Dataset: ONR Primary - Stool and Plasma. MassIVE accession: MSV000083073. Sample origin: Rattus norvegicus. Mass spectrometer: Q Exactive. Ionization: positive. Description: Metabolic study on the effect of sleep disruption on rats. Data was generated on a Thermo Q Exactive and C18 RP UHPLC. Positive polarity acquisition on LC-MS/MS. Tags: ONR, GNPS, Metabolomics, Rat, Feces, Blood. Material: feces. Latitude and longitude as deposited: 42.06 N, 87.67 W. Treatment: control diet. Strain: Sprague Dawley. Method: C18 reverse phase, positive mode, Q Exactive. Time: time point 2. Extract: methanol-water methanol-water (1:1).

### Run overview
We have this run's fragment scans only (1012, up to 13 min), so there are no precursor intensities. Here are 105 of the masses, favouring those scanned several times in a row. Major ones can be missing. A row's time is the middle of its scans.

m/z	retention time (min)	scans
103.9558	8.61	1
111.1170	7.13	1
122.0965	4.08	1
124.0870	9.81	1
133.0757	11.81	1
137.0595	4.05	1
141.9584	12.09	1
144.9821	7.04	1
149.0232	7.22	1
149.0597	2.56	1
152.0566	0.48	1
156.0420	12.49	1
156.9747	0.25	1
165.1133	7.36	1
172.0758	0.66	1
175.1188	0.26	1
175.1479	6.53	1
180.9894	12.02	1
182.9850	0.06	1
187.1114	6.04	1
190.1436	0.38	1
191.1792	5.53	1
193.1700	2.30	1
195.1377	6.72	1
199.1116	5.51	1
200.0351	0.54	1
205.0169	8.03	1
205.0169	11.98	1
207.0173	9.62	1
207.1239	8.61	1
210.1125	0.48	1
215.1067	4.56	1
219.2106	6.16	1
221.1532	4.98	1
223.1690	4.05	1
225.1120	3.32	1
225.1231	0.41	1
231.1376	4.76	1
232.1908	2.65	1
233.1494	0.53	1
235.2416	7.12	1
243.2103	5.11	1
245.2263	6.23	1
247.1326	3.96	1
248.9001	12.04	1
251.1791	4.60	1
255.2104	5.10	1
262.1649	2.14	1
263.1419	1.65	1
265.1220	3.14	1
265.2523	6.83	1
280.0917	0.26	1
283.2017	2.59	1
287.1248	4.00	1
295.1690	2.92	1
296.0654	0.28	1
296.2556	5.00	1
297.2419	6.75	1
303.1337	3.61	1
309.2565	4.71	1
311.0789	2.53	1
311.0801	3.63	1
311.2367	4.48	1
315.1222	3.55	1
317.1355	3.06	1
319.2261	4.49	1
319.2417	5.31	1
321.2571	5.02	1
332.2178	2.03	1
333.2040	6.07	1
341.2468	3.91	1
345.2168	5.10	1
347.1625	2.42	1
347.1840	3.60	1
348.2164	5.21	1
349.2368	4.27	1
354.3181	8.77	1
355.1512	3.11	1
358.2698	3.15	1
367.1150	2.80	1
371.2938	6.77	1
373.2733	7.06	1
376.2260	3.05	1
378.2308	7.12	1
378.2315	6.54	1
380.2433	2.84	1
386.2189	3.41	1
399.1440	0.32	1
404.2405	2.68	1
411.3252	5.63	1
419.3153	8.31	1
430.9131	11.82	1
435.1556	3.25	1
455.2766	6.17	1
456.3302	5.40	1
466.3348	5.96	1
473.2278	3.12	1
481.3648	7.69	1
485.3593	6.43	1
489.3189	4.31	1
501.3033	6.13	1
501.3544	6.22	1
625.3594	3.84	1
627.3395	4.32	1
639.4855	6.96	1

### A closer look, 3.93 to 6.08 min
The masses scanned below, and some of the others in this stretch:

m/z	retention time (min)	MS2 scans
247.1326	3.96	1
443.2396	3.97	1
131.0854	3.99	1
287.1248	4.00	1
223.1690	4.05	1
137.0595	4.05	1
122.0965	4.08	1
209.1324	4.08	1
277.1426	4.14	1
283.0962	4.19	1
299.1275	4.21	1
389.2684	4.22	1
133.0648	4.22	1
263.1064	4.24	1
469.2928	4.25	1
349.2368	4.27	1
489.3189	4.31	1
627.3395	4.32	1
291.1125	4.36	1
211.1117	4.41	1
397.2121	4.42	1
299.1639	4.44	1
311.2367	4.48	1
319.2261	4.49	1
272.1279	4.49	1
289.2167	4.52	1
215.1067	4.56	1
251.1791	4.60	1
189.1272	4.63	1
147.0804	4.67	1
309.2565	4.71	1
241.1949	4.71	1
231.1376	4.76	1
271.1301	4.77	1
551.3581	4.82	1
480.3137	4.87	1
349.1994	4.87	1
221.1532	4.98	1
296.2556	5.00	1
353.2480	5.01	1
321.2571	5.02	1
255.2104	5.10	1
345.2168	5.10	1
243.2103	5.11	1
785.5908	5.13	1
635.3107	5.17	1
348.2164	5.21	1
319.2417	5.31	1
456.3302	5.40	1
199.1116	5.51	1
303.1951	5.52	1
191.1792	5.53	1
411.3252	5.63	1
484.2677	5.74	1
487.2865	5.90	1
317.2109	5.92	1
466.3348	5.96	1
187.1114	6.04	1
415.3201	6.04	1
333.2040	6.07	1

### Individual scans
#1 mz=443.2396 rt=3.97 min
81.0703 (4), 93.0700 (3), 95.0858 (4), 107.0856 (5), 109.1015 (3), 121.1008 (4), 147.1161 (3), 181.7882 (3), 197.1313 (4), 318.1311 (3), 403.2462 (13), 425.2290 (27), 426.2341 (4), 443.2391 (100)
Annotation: Likely formula C24H36O6 ([M+Na]+, ion C24H36NaO6+).
Peaks: m/z 443.2391 C24H36NaO6+ (precursor); m/z 425.2290 C24H34NaO5+; m/z 147.1161 C11H15+; m/z 121.1008 C9H13+; m/z 109.1015 C8H13+; m/z 107.0856 C8H11+; m/z 95.0858 C7H11+; m/z 93.0700 C7H9+; m/z 81.0703 C6H9+

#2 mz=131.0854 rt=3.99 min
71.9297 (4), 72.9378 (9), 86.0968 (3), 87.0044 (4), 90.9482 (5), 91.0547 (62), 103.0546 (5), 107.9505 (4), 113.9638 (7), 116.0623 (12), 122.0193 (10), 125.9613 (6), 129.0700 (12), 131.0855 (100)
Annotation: Composition C10H11+; not identified further.
Peaks: m/z 131.0855 C10H11+ (precursor); m/z 116.0623 C9H8+•; m/z 103.0546 C8H7+; m/z 91.0547 C7H7+

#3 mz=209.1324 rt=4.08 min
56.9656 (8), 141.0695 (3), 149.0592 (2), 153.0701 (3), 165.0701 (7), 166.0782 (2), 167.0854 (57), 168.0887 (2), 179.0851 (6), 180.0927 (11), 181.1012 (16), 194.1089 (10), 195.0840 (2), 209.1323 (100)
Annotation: Composition C16H17+; not identified further.
Peaks: m/z 209.1323 C16H17+ (precursor); m/z 194.1089 C15H14+•; m/z 181.1012 C14H13+; m/z 180.0927 C14H12+•; m/z 179.0851 C14H11+; m/z 167.0854 C13H11+; m/z 165.0701 C13H9+; m/z 153.0701 C12H9+; m/z 141.0695 C11H9+

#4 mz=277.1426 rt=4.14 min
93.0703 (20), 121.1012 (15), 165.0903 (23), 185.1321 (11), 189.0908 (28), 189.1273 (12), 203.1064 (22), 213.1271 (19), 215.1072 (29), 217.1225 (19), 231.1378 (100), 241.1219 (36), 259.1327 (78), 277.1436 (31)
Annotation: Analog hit: a known compound | CC(C(=O)O)=C1CCC2(C)CCC(=O)C(C)C2C1=O | [M+H]+ | delta +12.0000 | +C. Ion C16H21O4+, neutral C16H20O4. The link is tentative.
Peaks: m/z 277.1436 C16H21O4+ (precursor); m/z 259.1327 C16H19O3+; m/z 241.1219 C16H17O2+; m/z 231.1378 C15H19O2+; m/z 217.1225 C14H17O2+; m/z 213.1271 C15H17O+; m/z 203.1064 C13H15O2+; m/z 189.1273 C13H17O+; m/z 189.0908 C12H13O2+; m/z 185.1321 C14H17+; m/z 121.1012 C9H13+; m/z 93.0703 C7H9+

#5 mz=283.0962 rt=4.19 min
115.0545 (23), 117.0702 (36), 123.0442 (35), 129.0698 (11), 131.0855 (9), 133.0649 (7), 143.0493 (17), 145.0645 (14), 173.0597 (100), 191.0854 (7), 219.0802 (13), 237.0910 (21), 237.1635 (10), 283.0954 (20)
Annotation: Composition C17H15O4+; not identified further.
Peaks: m/z 283.0954 C17H15O4+ (precursor); m/z 237.0910 C16H13O2+; m/z 219.0802 C16H11O+; m/z 191.0854 C15H11+; m/z 173.0597 C11H9O2+; m/z 145.0645 C10H9O+; m/z 143.0493 C10H7O+; m/z 133.0649 C9H9O+; m/z 131.0855 C10H11+; m/z 129.0698 C10H9+; m/z 123.0442 C7H7O2+; m/z 117.0702 C9H9+; m/z 115.0545 C9H7+

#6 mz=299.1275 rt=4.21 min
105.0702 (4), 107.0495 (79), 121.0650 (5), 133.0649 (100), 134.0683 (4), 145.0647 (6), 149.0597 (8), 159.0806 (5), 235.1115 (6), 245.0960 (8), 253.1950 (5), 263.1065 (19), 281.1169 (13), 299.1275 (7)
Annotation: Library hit: Enterolactone; C18H18O4; [M+H]+; O=C1OCC(Cc2cccc(O)c2)C1Cc1cccc(O)c1.
Peaks: m/z 299.1275 C18H19O4+ (precursor); m/z 281.1169 C18H17O3+; m/z 263.1065 C18H15O2+; m/z 245.0960 C18H13O+; m/z 235.1115 C17H15O+; m/z 159.0806 C11H11O+; m/z 149.0597 C9H9O2+; m/z 145.0647 C10H9O+; m/z 133.0649 C9H9O+; m/z 121.0650 C8H9O+; m/z 107.0495 C7H7O+ (piece *Cc1cccc(O)c1); m/z 105.0702 C8H9+

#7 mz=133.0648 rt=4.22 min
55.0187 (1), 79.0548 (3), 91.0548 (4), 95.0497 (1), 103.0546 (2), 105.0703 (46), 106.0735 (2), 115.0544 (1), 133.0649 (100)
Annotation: Composition C9H9O+; not identified further.
Peaks: m/z 133.0649 C9H9O+ (precursor); m/z 105.0703 C8H9+; m/z 103.0546 C8H7+; m/z 91.0548 C7H7+; m/z 79.0548 C6H7+

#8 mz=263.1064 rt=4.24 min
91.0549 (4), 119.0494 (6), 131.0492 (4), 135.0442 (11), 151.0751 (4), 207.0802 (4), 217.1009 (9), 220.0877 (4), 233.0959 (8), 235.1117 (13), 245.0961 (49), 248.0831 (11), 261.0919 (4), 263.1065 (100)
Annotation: Elutes with scan 6, and together they fit one molecule, C18H18O4, as [M+H]+ there and [M+H-2H2O]+ here. The ion is then C18H15O2+.
Peaks: m/z 263.1065 C18H15O2+ (precursor); m/z 248.0831 C17H12O2+•; m/z 245.0961 C18H13O+; m/z 235.1117 C17H15O+; m/z 233.0959 C17H13O+; m/z 217.1009 C17H13+; m/z 207.0802 C15H11O+; m/z 135.0442 C8H7O2+; m/z 131.0492 C9H7O+; m/z 119.0494 C8H7O+; m/z 91.0549 C7H7+

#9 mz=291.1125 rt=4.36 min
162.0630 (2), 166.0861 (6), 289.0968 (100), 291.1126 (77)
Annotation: Formula C18H14N2O2 ([M+H]+), rings plus double bonds: 13. No structure assigned.

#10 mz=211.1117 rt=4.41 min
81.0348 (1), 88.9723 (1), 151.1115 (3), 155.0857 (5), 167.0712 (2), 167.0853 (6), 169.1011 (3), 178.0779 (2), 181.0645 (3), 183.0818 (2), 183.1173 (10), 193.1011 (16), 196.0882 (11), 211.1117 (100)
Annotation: Composition C15H15O+; not identified further.
Peaks: m/z 211.1117 C15H15O+ (precursor); m/z 196.0882 C14H12O+•; m/z 193.1011 C15H13+; m/z 183.1173 C14H15+; m/z 181.0645 C13H9O+; m/z 178.0779 C14H10+•; m/z 169.1011 C13H13+; m/z 167.0853 C13H11+; m/z 155.0857 C12H11+

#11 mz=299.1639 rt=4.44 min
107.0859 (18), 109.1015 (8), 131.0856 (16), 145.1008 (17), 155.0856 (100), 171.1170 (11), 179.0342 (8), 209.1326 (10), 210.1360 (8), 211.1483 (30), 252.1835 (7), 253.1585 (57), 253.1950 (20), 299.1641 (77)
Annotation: Composition C19H23O3+; not identified further.
Peaks: m/z 299.1641 C19H23O3+ (precursor); m/z 253.1585 C18H21O+; m/z 211.1483 C16H19+; m/z 209.1326 C16H17+; m/z 171.1170 C13H15+; m/z 155.0856 C12H11+; m/z 145.1008 C11H13+; m/z 131.0856 C10H11+; m/z 109.1015 C8H13+; m/z 107.0859 C8H11+

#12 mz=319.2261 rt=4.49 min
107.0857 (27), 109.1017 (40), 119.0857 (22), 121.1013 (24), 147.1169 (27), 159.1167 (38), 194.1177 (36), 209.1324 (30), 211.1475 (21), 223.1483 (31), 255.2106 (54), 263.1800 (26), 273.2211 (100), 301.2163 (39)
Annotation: Composition C20H31O3+; not identified further. Likely class: Prenol lipids.
Peaks: m/z 301.2163 C20H29O2+; m/z 273.2211 C19H29O+; m/z 255.2106 C19H27+; m/z 223.1483 C17H19+; m/z 159.1167 C12H15+; m/z 147.1169 C11H15+; m/z 121.1013 C9H13+; m/z 119.0857 C9H11+; m/z 109.1017 C8H13+; m/z 107.0857 C8H11+

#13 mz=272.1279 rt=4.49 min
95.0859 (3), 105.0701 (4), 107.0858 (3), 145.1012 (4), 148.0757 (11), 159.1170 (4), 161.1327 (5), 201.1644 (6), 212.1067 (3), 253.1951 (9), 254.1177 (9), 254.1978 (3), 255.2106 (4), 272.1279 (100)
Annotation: Likely formula C16H17NO3 ([M+H]+, ion C16H18NO3+).
Peaks: m/z 272.1279 C16H18NO3+ (precursor); m/z 254.1177 C16H16NO2+; m/z 212.1067 C14H14NO+; m/z 159.1170 C12H15+; m/z 148.0757 C9H10NO+; m/z 145.1012 C11H13+; m/z 107.0858 C8H11+; m/z 105.0701 C8H9+; m/z 95.0859 C7H11+

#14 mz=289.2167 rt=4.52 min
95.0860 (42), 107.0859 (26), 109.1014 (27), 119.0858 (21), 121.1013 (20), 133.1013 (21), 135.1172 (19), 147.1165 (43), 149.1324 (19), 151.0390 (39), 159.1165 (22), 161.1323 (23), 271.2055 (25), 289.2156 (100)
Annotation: Fragments with one fitting formula: 161.1323 C12H17+, 159.1165 C12H15+, 149.1324 C11H17+, 147.1165 C11H15+, 135.1172 C10H15+, 133.1013 C10H13+, 121.1013 C9H13+, 119.0858 C9H11+, 109.1014 C8H13+, 107.0859 C8H11+, 95.0860 C7H11+. No formula scored well. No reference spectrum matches.

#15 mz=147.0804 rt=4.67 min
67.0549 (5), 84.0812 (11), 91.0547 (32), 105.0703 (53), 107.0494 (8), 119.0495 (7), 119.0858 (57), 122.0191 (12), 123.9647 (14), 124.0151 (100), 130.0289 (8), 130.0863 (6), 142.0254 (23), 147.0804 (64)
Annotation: Precursor loses CO to 119.0858, C2H2O to 105.0703. Fragments with one fitting formula: 119.0858 C9H11+, 107.0494 C7H7O+, 105.0703 C8H9+, 91.0547 C7H7+, 84.0812 C5H10N+. No formula scored well. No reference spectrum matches.

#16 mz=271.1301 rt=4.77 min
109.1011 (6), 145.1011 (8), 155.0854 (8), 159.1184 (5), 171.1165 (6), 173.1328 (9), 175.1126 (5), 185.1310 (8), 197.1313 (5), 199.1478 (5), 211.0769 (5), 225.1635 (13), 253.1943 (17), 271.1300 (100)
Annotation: Ion formula probably C15H20NaO3+.
Peaks: m/z 271.1300 C15H20NaO3+ (precursor); m/z 175.1126 C12H15O+; m/z 173.1328 C13H17+; m/z 171.1165 C13H15+; m/z 155.0854 C12H11+; m/z 145.1011 C11H13+; m/z 109.1011 C8H13+

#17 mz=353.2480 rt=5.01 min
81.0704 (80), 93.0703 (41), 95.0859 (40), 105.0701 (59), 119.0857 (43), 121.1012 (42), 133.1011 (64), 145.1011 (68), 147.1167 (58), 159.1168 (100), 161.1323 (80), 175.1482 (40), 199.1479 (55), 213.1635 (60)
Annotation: Ion formula probably C24H33O2+. A better scan would help confirm this.
Peaks: m/z 213.1635 C16H21+; m/z 199.1479 C15H19+; m/z 175.1482 C13H19+; m/z 161.1323 C12H17+; m/z 159.1168 C12H15+; m/z 147.1167 C11H15+; m/z 145.1011 C11H13+; m/z 133.1011 C10H13+; m/z 121.1012 C9H13+; m/z 119.0857 C9H11+; m/z 105.0701 C8H9+; m/z 95.0859 C7H11+; m/z 93.0703 C7H9+; m/z 81.0704 C6H9+

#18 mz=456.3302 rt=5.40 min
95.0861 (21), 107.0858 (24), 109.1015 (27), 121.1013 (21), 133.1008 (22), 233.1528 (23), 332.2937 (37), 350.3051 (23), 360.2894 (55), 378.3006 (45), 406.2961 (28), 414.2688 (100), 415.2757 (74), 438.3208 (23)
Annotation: Ion formula probably C25H46NO6+. A better scan would help confirm this.
Peaks: m/z 438.3208 C25H44NO5+; m/z 406.2961 C24H40NO4+; m/z 378.3006 C23H40NO3+; m/z 360.2894 C23H38NO2+; m/z 350.3051 C22H40NO2+; m/z 133.1008 C10H13+; m/z 121.1013 C9H13+; m/z 109.1015 C8H13+; m/z 107.0858 C8H11+; m/z 95.0861 C7H11+

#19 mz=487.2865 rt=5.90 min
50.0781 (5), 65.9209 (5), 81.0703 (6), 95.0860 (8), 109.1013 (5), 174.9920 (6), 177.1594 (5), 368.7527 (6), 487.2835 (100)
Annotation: Ion formula probably C27H44NaO4S+. This ion alone may not settle the call.

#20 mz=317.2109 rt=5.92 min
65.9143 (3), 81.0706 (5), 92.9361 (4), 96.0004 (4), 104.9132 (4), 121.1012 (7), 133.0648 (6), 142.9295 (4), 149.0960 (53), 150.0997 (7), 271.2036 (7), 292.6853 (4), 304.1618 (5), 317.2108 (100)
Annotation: Likely formula C20H28O3 ([M+H]+, ion C20H29O3+).
Peaks: m/z 317.2108 C20H29O3+ (precursor); m/z 149.0960 C10H13O+; m/z 133.0648 C9H9O+; m/z 121.1012 C9H13+; m/z 81.0706 C6H9+
Candidates for C20H28O3 [M+H]+, with the chance of each: CC(C)C1=CC2=CCC3C(C)(C(=O)O)CCCC3(C)C2CC1=O (13%); Cinerin i, CC=CCC1=C(C)C(OC(=O)C2C(C=C(C)C)C2(C)C)CC1=O (8%); 12-Hydroxydehydroabietic Acid, CC(C)c1cc2c(cc1O)C1(C)CCCC(C)(C(=O)O)C1CC2 (5%); other (74%)

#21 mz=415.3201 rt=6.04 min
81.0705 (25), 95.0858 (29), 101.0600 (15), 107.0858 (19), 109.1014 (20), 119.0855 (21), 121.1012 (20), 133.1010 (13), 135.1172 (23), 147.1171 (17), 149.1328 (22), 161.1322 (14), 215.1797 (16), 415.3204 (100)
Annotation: Fragments with one fitting formula: 161.1322 C12H17+, 149.1328 C11H17+, 147.1171 C11H15+, 135.1172 C10H15+, 133.1010 C10H13+, 121.1012 C9H13+, 119.0855 C9H11+, 109.1014 C8H13+, 107.0858 C8H11+, 101.0600 C5H9O2+, 95.0858 C7H11+, 81.0705 C6H9+. No formula scored well. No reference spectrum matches.

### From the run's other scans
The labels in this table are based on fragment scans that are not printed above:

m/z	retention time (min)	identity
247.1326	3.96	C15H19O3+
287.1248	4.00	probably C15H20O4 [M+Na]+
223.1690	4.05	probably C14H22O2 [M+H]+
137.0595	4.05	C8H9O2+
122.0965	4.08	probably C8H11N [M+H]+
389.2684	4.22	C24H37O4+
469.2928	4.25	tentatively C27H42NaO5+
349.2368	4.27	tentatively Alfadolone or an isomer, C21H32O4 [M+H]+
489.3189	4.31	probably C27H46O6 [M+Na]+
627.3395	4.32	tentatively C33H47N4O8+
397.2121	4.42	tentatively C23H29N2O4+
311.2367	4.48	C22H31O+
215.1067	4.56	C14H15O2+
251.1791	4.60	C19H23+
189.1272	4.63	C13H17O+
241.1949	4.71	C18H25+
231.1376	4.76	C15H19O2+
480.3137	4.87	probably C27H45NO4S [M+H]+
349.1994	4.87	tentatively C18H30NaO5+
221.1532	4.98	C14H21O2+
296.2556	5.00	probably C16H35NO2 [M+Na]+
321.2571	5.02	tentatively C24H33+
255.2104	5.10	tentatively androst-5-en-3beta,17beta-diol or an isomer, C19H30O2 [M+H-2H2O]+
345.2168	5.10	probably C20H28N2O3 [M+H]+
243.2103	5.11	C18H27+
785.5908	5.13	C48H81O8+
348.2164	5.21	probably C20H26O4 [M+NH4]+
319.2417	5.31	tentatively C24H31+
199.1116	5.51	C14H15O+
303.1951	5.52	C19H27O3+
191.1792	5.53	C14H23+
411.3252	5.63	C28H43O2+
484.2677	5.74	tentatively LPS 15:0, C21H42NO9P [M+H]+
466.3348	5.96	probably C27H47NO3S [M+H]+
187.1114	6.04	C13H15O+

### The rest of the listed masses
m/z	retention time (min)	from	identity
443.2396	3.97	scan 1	probably C24H36O6 [M+Na]+
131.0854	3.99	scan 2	C10H11+
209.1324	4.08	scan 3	C16H17+
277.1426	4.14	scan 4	probably C16H20O4 [M+H]+
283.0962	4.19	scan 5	C17H15O4+
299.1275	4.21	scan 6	putatively Enterolactone, C18H18O4 [M+H]+
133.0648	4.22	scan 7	C9H9O+
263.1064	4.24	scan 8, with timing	probably [M+H-2H2O]+ of the molecule that gives 299.1275 (putatively Enterolactone)
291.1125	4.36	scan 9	probably C18H14N2O2 [M+H]+
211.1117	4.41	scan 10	C15H15O+
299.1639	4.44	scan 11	C19H23O3+
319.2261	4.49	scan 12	C20H31O3+
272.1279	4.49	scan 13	probably C16H17NO3 [M+H]+
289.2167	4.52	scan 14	unknown
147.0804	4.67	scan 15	unknown
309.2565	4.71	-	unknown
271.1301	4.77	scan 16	tentatively C15H20NaO3+
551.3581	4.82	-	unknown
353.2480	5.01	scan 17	tentatively C24H33O2+
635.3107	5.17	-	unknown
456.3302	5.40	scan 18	tentatively C25H46NO6+
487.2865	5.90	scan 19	tentatively C27H44NaO4S+
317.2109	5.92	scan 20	probably C20H28O3 [M+H]+
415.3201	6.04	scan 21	unknown
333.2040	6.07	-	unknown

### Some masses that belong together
- At 4.21 min, 2 masses probably come from one molecule, putatively Enterolactone (C18H18O4): 299.1275 [M+H]+ and 263.1064 [M+H-2H2O]+.